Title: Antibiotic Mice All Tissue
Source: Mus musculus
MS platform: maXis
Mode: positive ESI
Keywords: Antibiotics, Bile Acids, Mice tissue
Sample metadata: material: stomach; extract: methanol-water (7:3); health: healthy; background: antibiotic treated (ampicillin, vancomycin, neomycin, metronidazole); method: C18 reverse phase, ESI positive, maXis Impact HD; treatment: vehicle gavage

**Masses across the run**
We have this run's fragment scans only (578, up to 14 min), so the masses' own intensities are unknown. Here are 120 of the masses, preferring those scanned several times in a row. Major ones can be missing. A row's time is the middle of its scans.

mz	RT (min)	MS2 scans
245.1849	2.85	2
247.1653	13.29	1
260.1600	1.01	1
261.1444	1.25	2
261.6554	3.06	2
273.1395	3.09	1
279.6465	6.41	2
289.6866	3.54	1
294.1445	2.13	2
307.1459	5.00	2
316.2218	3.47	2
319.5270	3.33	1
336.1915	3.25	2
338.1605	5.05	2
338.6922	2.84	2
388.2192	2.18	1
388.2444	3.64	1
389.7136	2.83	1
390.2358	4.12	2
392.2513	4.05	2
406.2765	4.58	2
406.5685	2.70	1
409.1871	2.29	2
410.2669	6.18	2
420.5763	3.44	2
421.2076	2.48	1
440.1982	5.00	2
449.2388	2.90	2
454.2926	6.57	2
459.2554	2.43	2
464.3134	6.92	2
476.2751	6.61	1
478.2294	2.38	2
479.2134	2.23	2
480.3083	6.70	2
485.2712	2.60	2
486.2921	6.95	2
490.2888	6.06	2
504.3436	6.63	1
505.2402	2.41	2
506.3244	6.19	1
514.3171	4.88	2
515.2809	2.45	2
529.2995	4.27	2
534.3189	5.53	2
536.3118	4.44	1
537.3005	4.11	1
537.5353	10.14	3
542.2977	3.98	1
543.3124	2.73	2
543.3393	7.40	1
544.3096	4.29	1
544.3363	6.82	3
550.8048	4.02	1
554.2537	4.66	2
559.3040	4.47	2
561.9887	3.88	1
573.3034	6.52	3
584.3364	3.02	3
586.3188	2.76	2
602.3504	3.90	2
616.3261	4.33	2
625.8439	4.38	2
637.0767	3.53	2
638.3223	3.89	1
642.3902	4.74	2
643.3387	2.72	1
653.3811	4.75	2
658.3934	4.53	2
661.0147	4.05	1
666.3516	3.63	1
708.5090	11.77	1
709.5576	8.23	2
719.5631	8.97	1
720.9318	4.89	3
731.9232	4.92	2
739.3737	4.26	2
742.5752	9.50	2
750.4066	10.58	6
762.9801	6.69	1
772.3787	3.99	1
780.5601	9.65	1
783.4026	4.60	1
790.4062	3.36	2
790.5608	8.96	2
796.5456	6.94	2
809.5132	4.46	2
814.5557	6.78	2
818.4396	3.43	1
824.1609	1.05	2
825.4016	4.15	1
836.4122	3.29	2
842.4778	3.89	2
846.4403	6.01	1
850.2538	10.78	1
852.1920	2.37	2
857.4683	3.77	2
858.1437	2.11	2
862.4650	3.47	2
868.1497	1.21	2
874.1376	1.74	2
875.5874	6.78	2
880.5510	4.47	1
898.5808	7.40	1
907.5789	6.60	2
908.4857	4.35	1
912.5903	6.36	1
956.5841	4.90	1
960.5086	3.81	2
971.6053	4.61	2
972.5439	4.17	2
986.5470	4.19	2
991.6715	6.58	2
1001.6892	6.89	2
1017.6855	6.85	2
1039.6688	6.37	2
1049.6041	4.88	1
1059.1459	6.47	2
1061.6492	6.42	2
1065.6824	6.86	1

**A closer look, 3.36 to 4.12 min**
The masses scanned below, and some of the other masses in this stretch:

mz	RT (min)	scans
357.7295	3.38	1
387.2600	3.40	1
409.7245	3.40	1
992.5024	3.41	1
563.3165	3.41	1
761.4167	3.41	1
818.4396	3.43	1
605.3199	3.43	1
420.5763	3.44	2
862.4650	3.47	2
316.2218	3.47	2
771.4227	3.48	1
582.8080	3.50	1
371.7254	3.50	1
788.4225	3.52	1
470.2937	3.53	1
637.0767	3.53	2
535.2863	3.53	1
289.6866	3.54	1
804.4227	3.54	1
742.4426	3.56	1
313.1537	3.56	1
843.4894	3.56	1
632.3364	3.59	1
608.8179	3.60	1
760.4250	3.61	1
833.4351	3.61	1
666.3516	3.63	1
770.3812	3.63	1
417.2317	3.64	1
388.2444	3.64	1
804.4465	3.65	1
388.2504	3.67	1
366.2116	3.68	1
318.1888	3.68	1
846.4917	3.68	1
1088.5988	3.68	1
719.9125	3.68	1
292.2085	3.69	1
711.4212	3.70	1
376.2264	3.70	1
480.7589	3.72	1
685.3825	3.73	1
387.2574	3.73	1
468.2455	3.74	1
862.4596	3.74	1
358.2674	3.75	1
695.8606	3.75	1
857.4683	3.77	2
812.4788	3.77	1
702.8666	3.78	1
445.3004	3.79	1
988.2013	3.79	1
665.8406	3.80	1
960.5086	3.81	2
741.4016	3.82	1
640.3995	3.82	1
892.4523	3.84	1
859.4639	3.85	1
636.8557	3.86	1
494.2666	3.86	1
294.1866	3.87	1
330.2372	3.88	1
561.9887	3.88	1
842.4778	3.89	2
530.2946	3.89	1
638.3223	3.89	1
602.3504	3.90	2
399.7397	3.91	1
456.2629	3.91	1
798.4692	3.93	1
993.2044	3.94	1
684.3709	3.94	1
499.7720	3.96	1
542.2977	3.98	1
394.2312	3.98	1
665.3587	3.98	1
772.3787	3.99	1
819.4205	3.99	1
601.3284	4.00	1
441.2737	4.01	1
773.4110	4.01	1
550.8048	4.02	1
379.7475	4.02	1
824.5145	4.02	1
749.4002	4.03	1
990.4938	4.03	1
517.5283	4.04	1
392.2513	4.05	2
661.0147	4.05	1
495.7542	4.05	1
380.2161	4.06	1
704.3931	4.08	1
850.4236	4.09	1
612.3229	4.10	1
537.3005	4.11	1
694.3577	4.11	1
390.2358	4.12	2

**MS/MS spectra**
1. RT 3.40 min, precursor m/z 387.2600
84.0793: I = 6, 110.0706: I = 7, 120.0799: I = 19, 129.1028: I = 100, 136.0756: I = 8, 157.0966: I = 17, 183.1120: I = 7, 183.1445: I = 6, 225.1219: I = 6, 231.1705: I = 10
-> Ion formula probably C18H35N4O5+. (p = 0.55).
Fragment ions:
84.0793: C5H10N+
110.0706: C5H8N3+
120.0799: C8H10N+
129.1028: C6H13N2O+
136.0756: C8H10NO+
157.0966: C7H13N2O2+
183.1120: C9H15N2O2+
225.1219: C11H17N2O3+
231.1705: C11H23N2O3+

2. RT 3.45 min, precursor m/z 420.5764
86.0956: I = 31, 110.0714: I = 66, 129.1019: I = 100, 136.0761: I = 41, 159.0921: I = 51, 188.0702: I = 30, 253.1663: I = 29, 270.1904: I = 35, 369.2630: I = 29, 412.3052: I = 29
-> Low-mass fragments fit 136.0761 C8H10NO+, 86.0956 C5H12N+. Commonly read as 136.0761 (tyrosine immonium), 86.0956 (leucine or isoleucine immonium), though other structures fit.

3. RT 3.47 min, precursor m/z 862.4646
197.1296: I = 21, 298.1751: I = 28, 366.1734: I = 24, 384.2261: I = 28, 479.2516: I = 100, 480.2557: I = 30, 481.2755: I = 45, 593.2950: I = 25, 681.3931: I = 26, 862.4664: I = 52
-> No annotation.

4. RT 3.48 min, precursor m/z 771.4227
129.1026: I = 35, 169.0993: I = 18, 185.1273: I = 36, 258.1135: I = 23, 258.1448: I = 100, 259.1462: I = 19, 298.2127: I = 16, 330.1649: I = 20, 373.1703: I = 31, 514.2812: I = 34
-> Low-mass fragments fit 129.1026 C6H13N2O+.

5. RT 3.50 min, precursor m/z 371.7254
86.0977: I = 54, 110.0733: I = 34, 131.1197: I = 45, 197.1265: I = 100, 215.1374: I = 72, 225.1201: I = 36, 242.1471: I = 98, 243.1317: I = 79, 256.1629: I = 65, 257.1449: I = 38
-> Unknown.

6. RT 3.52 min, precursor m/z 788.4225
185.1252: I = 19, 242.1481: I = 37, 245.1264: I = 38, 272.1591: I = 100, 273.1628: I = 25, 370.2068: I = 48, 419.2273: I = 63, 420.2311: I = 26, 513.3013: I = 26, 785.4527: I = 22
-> Unassigned.

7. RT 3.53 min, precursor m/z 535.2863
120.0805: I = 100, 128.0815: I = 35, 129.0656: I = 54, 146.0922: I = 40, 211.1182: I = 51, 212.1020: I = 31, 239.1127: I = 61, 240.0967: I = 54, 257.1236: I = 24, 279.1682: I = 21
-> C25H39N6O7+; most likely C25H38N6O7 as [M+H]+. No structure assigned. (p = 0.95). Likely class: Polypeptides.
Chance of each structure for C25H38N6O7 [M+H]+:
0.07 CCC(C)C(NC(=O)C(Cc1ccccc1)NC(=O)C(CCC(N)=O)NC(=O)C(N)CCC(N)=O)C(=O)O (in silico)
0.07 CC(C)CC(NC(=O)C(Cc1ccccc1)NC(=O)C(CCC(N)=O)NC(=O)C(N)CCC(N)=O)C(=O)O (in silico)
0.86 something else
Fragment ions:
120.0805: C8H10N+
128.0815: C5H10N3O+
129.0656: C5H9N2O2+
146.0922: C5H12N3O2+
212.1020: C9H14N3O3+
240.0967: C10H14N3O4+
257.1236: C10H17N4O4+

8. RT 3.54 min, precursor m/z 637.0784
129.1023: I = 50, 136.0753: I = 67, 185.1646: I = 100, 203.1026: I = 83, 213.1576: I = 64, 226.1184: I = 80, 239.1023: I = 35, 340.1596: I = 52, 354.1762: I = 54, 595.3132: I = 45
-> Not annotated.

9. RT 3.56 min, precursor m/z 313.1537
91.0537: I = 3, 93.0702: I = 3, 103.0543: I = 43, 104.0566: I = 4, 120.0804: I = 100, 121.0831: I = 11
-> [M+H]+ of C18H20N2O3: Phe-Phe, NC(Cc1ccccc1)C(=O)NC(Cc1ccccc1)C(=O)O, or an isomer much like it. (p = 0.95). Likely class: Carboxylic acids and derivatives.
Fragment ions:
103.0543: C8H7+
120.0804: C8H10N+

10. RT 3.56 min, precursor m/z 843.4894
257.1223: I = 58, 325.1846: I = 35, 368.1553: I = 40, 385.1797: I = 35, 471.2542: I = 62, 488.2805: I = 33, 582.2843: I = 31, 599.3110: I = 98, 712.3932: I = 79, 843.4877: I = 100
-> No confident match or formula.

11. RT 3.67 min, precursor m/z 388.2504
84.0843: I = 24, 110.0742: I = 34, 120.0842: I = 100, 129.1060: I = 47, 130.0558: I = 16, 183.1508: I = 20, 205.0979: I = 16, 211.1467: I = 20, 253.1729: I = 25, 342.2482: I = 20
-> No confident match or formula.

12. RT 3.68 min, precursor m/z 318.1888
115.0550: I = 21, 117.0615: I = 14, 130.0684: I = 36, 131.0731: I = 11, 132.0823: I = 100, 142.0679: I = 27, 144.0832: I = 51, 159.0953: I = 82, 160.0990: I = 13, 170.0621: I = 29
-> Ion formula probably C15H28NO6+. The call may need more than this one scan. Some main peaks are unassigned, so the spectrum may be mixed.

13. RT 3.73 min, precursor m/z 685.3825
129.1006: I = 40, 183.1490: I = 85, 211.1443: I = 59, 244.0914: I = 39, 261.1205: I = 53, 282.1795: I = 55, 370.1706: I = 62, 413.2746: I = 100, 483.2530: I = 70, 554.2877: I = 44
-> Not annotated.

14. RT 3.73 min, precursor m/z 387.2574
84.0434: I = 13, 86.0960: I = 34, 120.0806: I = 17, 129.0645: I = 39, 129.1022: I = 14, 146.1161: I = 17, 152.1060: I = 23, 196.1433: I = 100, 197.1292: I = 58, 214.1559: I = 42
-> Ion formula probably C18H35N4O5+. The call may need more than this one scan. (p = 0.53).
Fragment ions:
84.0434: C4H6NO+
86.0960: C5H12N+
120.0806: C8H10N+
129.0645: C5H9N2O2+
129.1022: C6H13N2O+
152.1060: C9H14NO+
196.1433: C10H18N3O+
197.1292: C10H17N2O2+

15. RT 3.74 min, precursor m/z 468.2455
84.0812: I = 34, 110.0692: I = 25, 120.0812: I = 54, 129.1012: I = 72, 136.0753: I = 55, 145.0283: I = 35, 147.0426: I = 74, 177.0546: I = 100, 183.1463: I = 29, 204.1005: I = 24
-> Ion formula probably C26H34N3O5+. This scan alone may not settle the call. (p = 0.70).
Chance of each structure for C26H33N3O5 [M+H]+:
0.06 COc1cc(C=CC(=O)NCCCNCCCCNC(=O)C=Cc2ccc(O)cc2)ccc1O
0.06 COc1cc(C=CC(=O)NCCCCNCCCNC(=O)C=Cc2ccc(O)cc2)ccc1O
0.03 COc1cc(C=CC(=O)N(CCCN)CCCCNC(=O)C=Cc2ccc(O)cc2)ccc1O
0.85 something else
Fragment ions:
84.0812: C5H10N+
120.0812: C8H10N+
129.1012: C6H13N2O+
136.0753: C8H10NO+
145.0283: C9H5O2+
177.0546: C10H9O3+
204.1005: C12H14NO2+

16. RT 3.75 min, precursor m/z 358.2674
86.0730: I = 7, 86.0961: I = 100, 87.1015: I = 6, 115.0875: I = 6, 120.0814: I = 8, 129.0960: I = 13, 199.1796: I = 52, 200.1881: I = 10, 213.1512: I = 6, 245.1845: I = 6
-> C18H36N3O4+; most likely C18H35N3O4 as [M+H]+. No structure assigned. (p = 0.91).
Chance of each structure for C18H35N3O4 [M+H]+:
0.15 Leu-leu-leu, CC(C)CC(N)C(=O)NC(CC(C)C)C(=O)NC(CC(C)C)C(=O)O
0.04 Ile-Ile-Ile, CCC(C)C(N)C(=O)NC(C(=O)NC(C(=O)O)C(C)CC)C(C)CC
0.81 something else
Fragment ions:
86.0961: C5H12N+
115.0875: C5H11N2O+
120.0814: C8H10N+
199.1796: C11H23N2O+
245.1845: C12H25N2O3+

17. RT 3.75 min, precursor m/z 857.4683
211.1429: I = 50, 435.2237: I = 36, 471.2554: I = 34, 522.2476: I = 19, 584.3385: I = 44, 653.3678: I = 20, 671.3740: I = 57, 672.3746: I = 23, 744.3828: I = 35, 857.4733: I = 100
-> Ion formula probably C42H65N8O11+. (p = 0.69).
Fragment ions:
211.1429: C11H19N2O2+
744.3828: C37H54N5O11+
857.4733: C42H65N8O11+ (precursor)

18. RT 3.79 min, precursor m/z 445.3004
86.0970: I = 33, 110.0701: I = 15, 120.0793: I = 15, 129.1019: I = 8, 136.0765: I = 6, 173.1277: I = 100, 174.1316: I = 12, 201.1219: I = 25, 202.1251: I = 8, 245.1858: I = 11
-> C21H41N4O6+; most likely C21H40N4O6 as [M+H]+. No structure assigned. (p = 0.92).
Fragment ions:
86.0970: C5H12N+
110.0701: C5H8N3+
120.0793: C8H10N+
129.1019: C6H13N2O+
136.0765: C8H10NO+
173.1277: C8H17N2O2+
201.1219: C9H17N2O3+
245.1858: C12H25N2O3+

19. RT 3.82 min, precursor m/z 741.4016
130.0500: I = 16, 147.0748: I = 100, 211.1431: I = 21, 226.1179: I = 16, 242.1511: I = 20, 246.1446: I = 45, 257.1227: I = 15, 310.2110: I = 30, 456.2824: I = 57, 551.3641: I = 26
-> Level 4: C41H50F2N8O3 | [M+H]+.
Fragment ions:
130.0500: C5H8NO3+
226.1179: C10H16N3O3+
246.1446: C11H16N7+
310.2110: C16H28N3O3+

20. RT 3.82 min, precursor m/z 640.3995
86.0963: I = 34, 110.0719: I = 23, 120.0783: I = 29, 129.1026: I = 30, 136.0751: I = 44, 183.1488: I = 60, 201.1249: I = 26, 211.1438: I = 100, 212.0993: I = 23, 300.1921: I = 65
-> Ion formula probably C30H54N7O8+. This scan alone may not settle the call. (p = 0.61).
Fragment ions:
86.0963: C5H12N+
110.0719: C5H8N3+
129.1026: C6H13N2O+
136.0751: C8H10NO+
183.1488: C10H19N2O+
201.1249: C12H15N3+•
211.1438: C11H19N2O2+

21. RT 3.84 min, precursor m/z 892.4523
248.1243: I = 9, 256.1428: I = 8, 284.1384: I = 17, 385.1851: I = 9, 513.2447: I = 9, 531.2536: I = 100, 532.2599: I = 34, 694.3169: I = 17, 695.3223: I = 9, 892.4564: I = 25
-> [M+H]+ of C44H61N9O11; probably CC(C)C(N)C(=O)NC(C(=O)NC(Cc1ccc(O)cc1)C(=O)N1CCCC1C(=O)NC(Cc1c[nH]c2ccccc12)C(=O)NC(C(=O)NC(CCC(N)=O)C(=O)O)C(C)O)C(C)C or a near isomer. (p = 0.76). Likely class: Polypeptides.
Fragment ions:
256.1428: C15H18N3O+
284.1384: C16H18N3O2+
892.4564: C44H62N9O11+ (precursor)

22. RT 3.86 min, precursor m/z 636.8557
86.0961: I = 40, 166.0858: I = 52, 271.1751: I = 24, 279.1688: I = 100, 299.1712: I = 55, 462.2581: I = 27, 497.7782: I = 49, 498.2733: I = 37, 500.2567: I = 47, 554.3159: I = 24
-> Low-mass fragments fit 86.0961 C5H12N+. Commonly read as 86.0961 (leucine or isoleucine immonium), though other structures fit.

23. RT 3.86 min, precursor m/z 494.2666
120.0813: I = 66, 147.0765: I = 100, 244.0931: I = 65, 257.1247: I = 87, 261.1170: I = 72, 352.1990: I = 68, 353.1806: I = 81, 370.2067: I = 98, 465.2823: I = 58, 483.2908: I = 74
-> Low-mass fragments fit 120.0813 C8H10N+. Commonly read as 120.0813 (phenylalanine immonium), though other structures fit.

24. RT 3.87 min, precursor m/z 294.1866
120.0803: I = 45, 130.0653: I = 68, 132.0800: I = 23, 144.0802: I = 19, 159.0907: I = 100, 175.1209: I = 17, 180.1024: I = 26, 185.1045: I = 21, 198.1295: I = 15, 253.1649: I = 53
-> Low-mass fragments fit 144.0802 C10H10N+, 132.0800 C9H10N+, 130.0653 C9H8N+, 120.0803 C8H10N+. Commonly read as 130.0653 (indole methylene), 120.0803 (phenylalanine immonium), though other structures fit.

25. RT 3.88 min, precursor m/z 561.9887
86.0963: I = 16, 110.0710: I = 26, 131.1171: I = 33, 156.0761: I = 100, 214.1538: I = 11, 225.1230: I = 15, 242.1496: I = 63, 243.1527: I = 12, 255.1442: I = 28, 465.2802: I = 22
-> Low-mass fragments fit 86.0963 C5H12N+. Commonly read as 86.0963 (leucine or isoleucine immonium), though other structures fit.

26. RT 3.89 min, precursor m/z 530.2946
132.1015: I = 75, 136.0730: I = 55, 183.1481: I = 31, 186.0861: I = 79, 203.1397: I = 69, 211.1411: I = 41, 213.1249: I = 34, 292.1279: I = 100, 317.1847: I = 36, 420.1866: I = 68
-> No confident match or formula.

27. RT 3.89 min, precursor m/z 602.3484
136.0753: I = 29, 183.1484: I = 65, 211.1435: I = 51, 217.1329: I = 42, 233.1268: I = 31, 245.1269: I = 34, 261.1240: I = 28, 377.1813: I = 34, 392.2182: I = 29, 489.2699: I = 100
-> Ion formula probably C31H48N5O7+. (p = 0.54).
Fragment ions:
136.0753: C8H10NO+
183.1484: C10H19N2O+
211.1435: C11H19N2O2+
217.1329: C13H17N2O+
245.1269: C14H17N2O2+
261.1240: C14H17N2O3+
377.1813: C18H25N4O5+

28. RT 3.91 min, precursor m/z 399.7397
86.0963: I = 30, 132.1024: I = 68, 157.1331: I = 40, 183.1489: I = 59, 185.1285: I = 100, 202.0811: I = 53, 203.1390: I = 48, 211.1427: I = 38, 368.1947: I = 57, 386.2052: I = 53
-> Low-mass fragments fit 132.1024 C6H14NO2+, 86.0963 C5H12N+.

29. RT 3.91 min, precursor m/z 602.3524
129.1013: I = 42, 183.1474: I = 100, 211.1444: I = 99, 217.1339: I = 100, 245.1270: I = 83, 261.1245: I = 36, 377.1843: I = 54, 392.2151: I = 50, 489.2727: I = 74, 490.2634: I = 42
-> Ion formula probably C31H48N5O7+. (p = 0.54).
Fragment ions:
129.1013: C6H13N2O+
211.1444: C11H19N2O2+
217.1339: C13H17N2O+
245.1270: C14H17N2O2+
261.1245: C14H17N2O3+
377.1843: C20H27NO6+•
490.2634: C24H36N5O6+

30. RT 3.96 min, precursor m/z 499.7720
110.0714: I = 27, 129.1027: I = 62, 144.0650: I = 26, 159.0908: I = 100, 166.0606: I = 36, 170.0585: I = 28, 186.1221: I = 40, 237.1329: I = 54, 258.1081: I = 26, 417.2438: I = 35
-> Low-mass fragments fit 159.0908 C10H11N2+, 144.0650 C6H10NO3+, 129.1027 C6H13N2O+. Commonly read as 159.0908 (tryptophan immonium), though other structures fit.

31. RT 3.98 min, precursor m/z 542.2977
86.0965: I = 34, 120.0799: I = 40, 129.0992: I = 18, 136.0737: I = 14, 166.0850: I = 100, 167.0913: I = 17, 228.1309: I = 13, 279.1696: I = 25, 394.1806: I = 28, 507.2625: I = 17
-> Mass differences fit H2O + NH3 to 507.2625. Low-mass fragments fit 86.0965 C5H12N+. Commonly read as 86.0965 (leucine or isoleucine immonium), though other structures fit.

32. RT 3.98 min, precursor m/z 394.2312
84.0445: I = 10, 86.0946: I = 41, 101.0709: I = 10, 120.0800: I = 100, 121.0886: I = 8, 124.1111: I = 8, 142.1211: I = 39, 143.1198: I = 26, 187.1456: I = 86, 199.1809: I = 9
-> Low-mass fragments fit 101.0709 C4H9N2O+, 84.0445 C4H6NO+.

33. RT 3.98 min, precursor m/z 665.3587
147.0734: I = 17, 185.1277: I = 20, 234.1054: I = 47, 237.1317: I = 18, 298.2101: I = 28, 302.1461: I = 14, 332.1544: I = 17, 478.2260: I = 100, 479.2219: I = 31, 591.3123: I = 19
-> No annotation.

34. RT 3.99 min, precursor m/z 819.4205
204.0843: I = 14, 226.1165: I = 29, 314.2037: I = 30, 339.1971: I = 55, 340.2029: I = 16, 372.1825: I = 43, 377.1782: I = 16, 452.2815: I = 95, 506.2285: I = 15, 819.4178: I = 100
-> Unassigned.

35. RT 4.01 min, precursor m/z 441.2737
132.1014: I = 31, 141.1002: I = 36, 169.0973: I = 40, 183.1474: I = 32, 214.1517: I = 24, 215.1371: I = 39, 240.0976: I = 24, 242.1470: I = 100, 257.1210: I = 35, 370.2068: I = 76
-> Unassigned.

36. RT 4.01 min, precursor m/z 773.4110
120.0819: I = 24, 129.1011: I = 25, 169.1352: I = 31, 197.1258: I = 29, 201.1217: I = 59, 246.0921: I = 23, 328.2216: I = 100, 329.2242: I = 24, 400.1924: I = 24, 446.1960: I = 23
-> Unknown.

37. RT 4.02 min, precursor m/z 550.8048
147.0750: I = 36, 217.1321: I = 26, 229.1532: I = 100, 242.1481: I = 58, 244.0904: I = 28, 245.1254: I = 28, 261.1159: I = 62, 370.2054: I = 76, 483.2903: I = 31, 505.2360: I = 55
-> Low-mass fragments fit 147.0750 C5H11N2O3+.

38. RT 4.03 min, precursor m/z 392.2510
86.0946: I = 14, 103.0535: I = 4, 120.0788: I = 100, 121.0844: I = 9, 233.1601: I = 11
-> Tentatively Phe-Leu-Ile, CCC(C)C(NC(=O)C(CC(C)C)NC(=O)C(N)Cc1ccccc1)C(=O)O or a related isomer (C21H33N3O4, [M+H]+). (p = 0.52). Likely class: Polypeptides.
Fragment ions:
103.0535: C8H7+

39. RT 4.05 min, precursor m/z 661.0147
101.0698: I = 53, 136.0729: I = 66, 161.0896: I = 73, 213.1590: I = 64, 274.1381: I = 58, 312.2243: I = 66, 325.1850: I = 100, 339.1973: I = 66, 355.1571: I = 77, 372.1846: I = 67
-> Low-mass fragments fit 101.0698 C4H9N2O+.

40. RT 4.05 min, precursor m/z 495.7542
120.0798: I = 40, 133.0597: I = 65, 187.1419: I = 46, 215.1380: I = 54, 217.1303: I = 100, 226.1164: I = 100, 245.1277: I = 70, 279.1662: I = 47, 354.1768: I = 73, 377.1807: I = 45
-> Not annotated.

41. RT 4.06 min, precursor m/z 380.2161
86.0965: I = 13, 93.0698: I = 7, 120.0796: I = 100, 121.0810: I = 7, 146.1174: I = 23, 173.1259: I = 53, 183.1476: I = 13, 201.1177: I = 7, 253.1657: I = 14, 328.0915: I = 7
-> Ion formula probably C19H30N3O5+. This scan alone may not settle the call. (p = 0.63).
Fragment ions:
86.0965: C5H12N+
93.0698: C7H9+
120.0796: C8H10N+
146.1174: C7H16NO2+
183.1476: C10H19N2O+
253.1657: C14H23NO3+•

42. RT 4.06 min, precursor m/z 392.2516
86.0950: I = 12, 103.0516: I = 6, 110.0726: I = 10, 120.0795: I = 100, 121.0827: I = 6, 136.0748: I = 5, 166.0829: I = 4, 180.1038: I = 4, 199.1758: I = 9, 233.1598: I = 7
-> Tentatively Phe-Leu-Ile, CCC(C)C(NC(=O)C(CC(C)C)NC(=O)C(N)Cc1ccccc1)C(=O)O or a related isomer (C21H33N3O4, [M+H]+). (p = 0.52). Likely class: Polypeptides. This scan alone may not settle the call.
Fragment ions:
86.0950: C5H12N+
120.0795: C8H10N+
136.0748: C8H10NO+
166.0829: C4H12N3O4+

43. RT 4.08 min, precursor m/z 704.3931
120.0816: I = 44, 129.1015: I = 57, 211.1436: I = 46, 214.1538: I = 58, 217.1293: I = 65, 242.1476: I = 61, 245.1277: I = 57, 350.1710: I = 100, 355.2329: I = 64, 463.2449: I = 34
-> Low-mass fragments fit 120.0816 C8H10N+. Commonly read as 120.0816 (phenylalanine immonium), though other structures fit.

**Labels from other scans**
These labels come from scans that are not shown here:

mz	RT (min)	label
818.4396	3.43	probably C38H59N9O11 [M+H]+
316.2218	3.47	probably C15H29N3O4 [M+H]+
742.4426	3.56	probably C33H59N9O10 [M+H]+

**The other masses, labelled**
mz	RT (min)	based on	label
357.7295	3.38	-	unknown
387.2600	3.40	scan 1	tentatively C18H35N4O5+
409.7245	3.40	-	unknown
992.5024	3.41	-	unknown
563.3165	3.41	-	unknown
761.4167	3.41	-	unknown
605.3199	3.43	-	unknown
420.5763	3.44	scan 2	unknown
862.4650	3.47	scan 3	unknown
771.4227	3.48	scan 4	unknown
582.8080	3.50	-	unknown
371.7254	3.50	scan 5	unknown
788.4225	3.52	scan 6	unknown
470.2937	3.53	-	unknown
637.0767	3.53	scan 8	unknown
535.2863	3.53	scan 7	probably C25H38N6O7 [M+H]+
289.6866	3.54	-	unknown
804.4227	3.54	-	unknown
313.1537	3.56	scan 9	Phe-Phe or an isomer, C18H20N2O3 [M+H]+
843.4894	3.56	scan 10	unknown
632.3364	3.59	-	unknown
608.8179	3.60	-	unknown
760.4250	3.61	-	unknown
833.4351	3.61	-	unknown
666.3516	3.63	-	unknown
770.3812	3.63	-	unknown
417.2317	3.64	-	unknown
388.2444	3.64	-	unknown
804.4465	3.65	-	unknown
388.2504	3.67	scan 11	unknown
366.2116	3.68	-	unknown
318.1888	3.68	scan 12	tentatively C15H28NO6+ (the spectrum may be mixed)
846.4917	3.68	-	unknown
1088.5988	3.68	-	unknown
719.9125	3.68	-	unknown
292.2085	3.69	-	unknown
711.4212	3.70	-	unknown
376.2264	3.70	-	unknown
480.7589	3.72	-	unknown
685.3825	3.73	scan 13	unknown
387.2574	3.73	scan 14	tentatively C18H35N4O5+
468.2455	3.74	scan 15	tentatively C26H34N3O5+
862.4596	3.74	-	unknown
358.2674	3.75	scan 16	probably C18H35N3O4 [M+H]+
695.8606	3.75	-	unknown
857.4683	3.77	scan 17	tentatively C42H65N8O11+
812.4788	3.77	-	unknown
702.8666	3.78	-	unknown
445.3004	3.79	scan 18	probably C21H40N4O6 [M+H]+
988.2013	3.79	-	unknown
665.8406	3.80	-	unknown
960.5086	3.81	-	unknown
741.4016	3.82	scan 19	probably C41H50F2N8O3 [M+H]+
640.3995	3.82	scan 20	tentatively C30H54N7O8+
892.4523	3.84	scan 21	likely CC(C)C(N)C(=O)NC(C(=O)NC(Cc1ccc(O)cc1)C(=O)N1CCCC1C(=O)NC(Cc1c[nH]c2ccccc12)C(=O)NC(C(=O)NC(CCC(N)=O)C(=O)O)C(C)O)C(C)C or an isomer, C44H61N9O11 [M+H]+
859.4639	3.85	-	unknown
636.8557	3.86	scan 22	unknown
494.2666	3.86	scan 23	unknown
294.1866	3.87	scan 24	unknown
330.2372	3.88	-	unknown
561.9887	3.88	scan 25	unknown
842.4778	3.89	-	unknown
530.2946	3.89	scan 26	unknown
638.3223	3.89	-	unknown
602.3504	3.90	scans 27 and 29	tentatively C31H48N5O7+
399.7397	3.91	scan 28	unknown
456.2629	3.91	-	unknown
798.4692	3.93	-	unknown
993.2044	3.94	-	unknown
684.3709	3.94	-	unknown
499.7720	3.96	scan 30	unknown
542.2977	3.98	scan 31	unknown
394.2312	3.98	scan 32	unknown
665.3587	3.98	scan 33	unknown
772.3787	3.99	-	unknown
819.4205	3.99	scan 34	unknown
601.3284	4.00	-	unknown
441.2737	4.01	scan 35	unknown
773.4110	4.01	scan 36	unknown
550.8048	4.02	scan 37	unknown
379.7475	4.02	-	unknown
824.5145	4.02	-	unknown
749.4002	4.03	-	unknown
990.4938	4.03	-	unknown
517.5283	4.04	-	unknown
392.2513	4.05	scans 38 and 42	tentatively Phe-Leu-Ile or an isomer, C21H33N3O4 [M+H]+
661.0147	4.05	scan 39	unknown
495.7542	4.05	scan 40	unknown
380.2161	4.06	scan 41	tentatively C19H30N3O5+
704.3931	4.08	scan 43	unknown
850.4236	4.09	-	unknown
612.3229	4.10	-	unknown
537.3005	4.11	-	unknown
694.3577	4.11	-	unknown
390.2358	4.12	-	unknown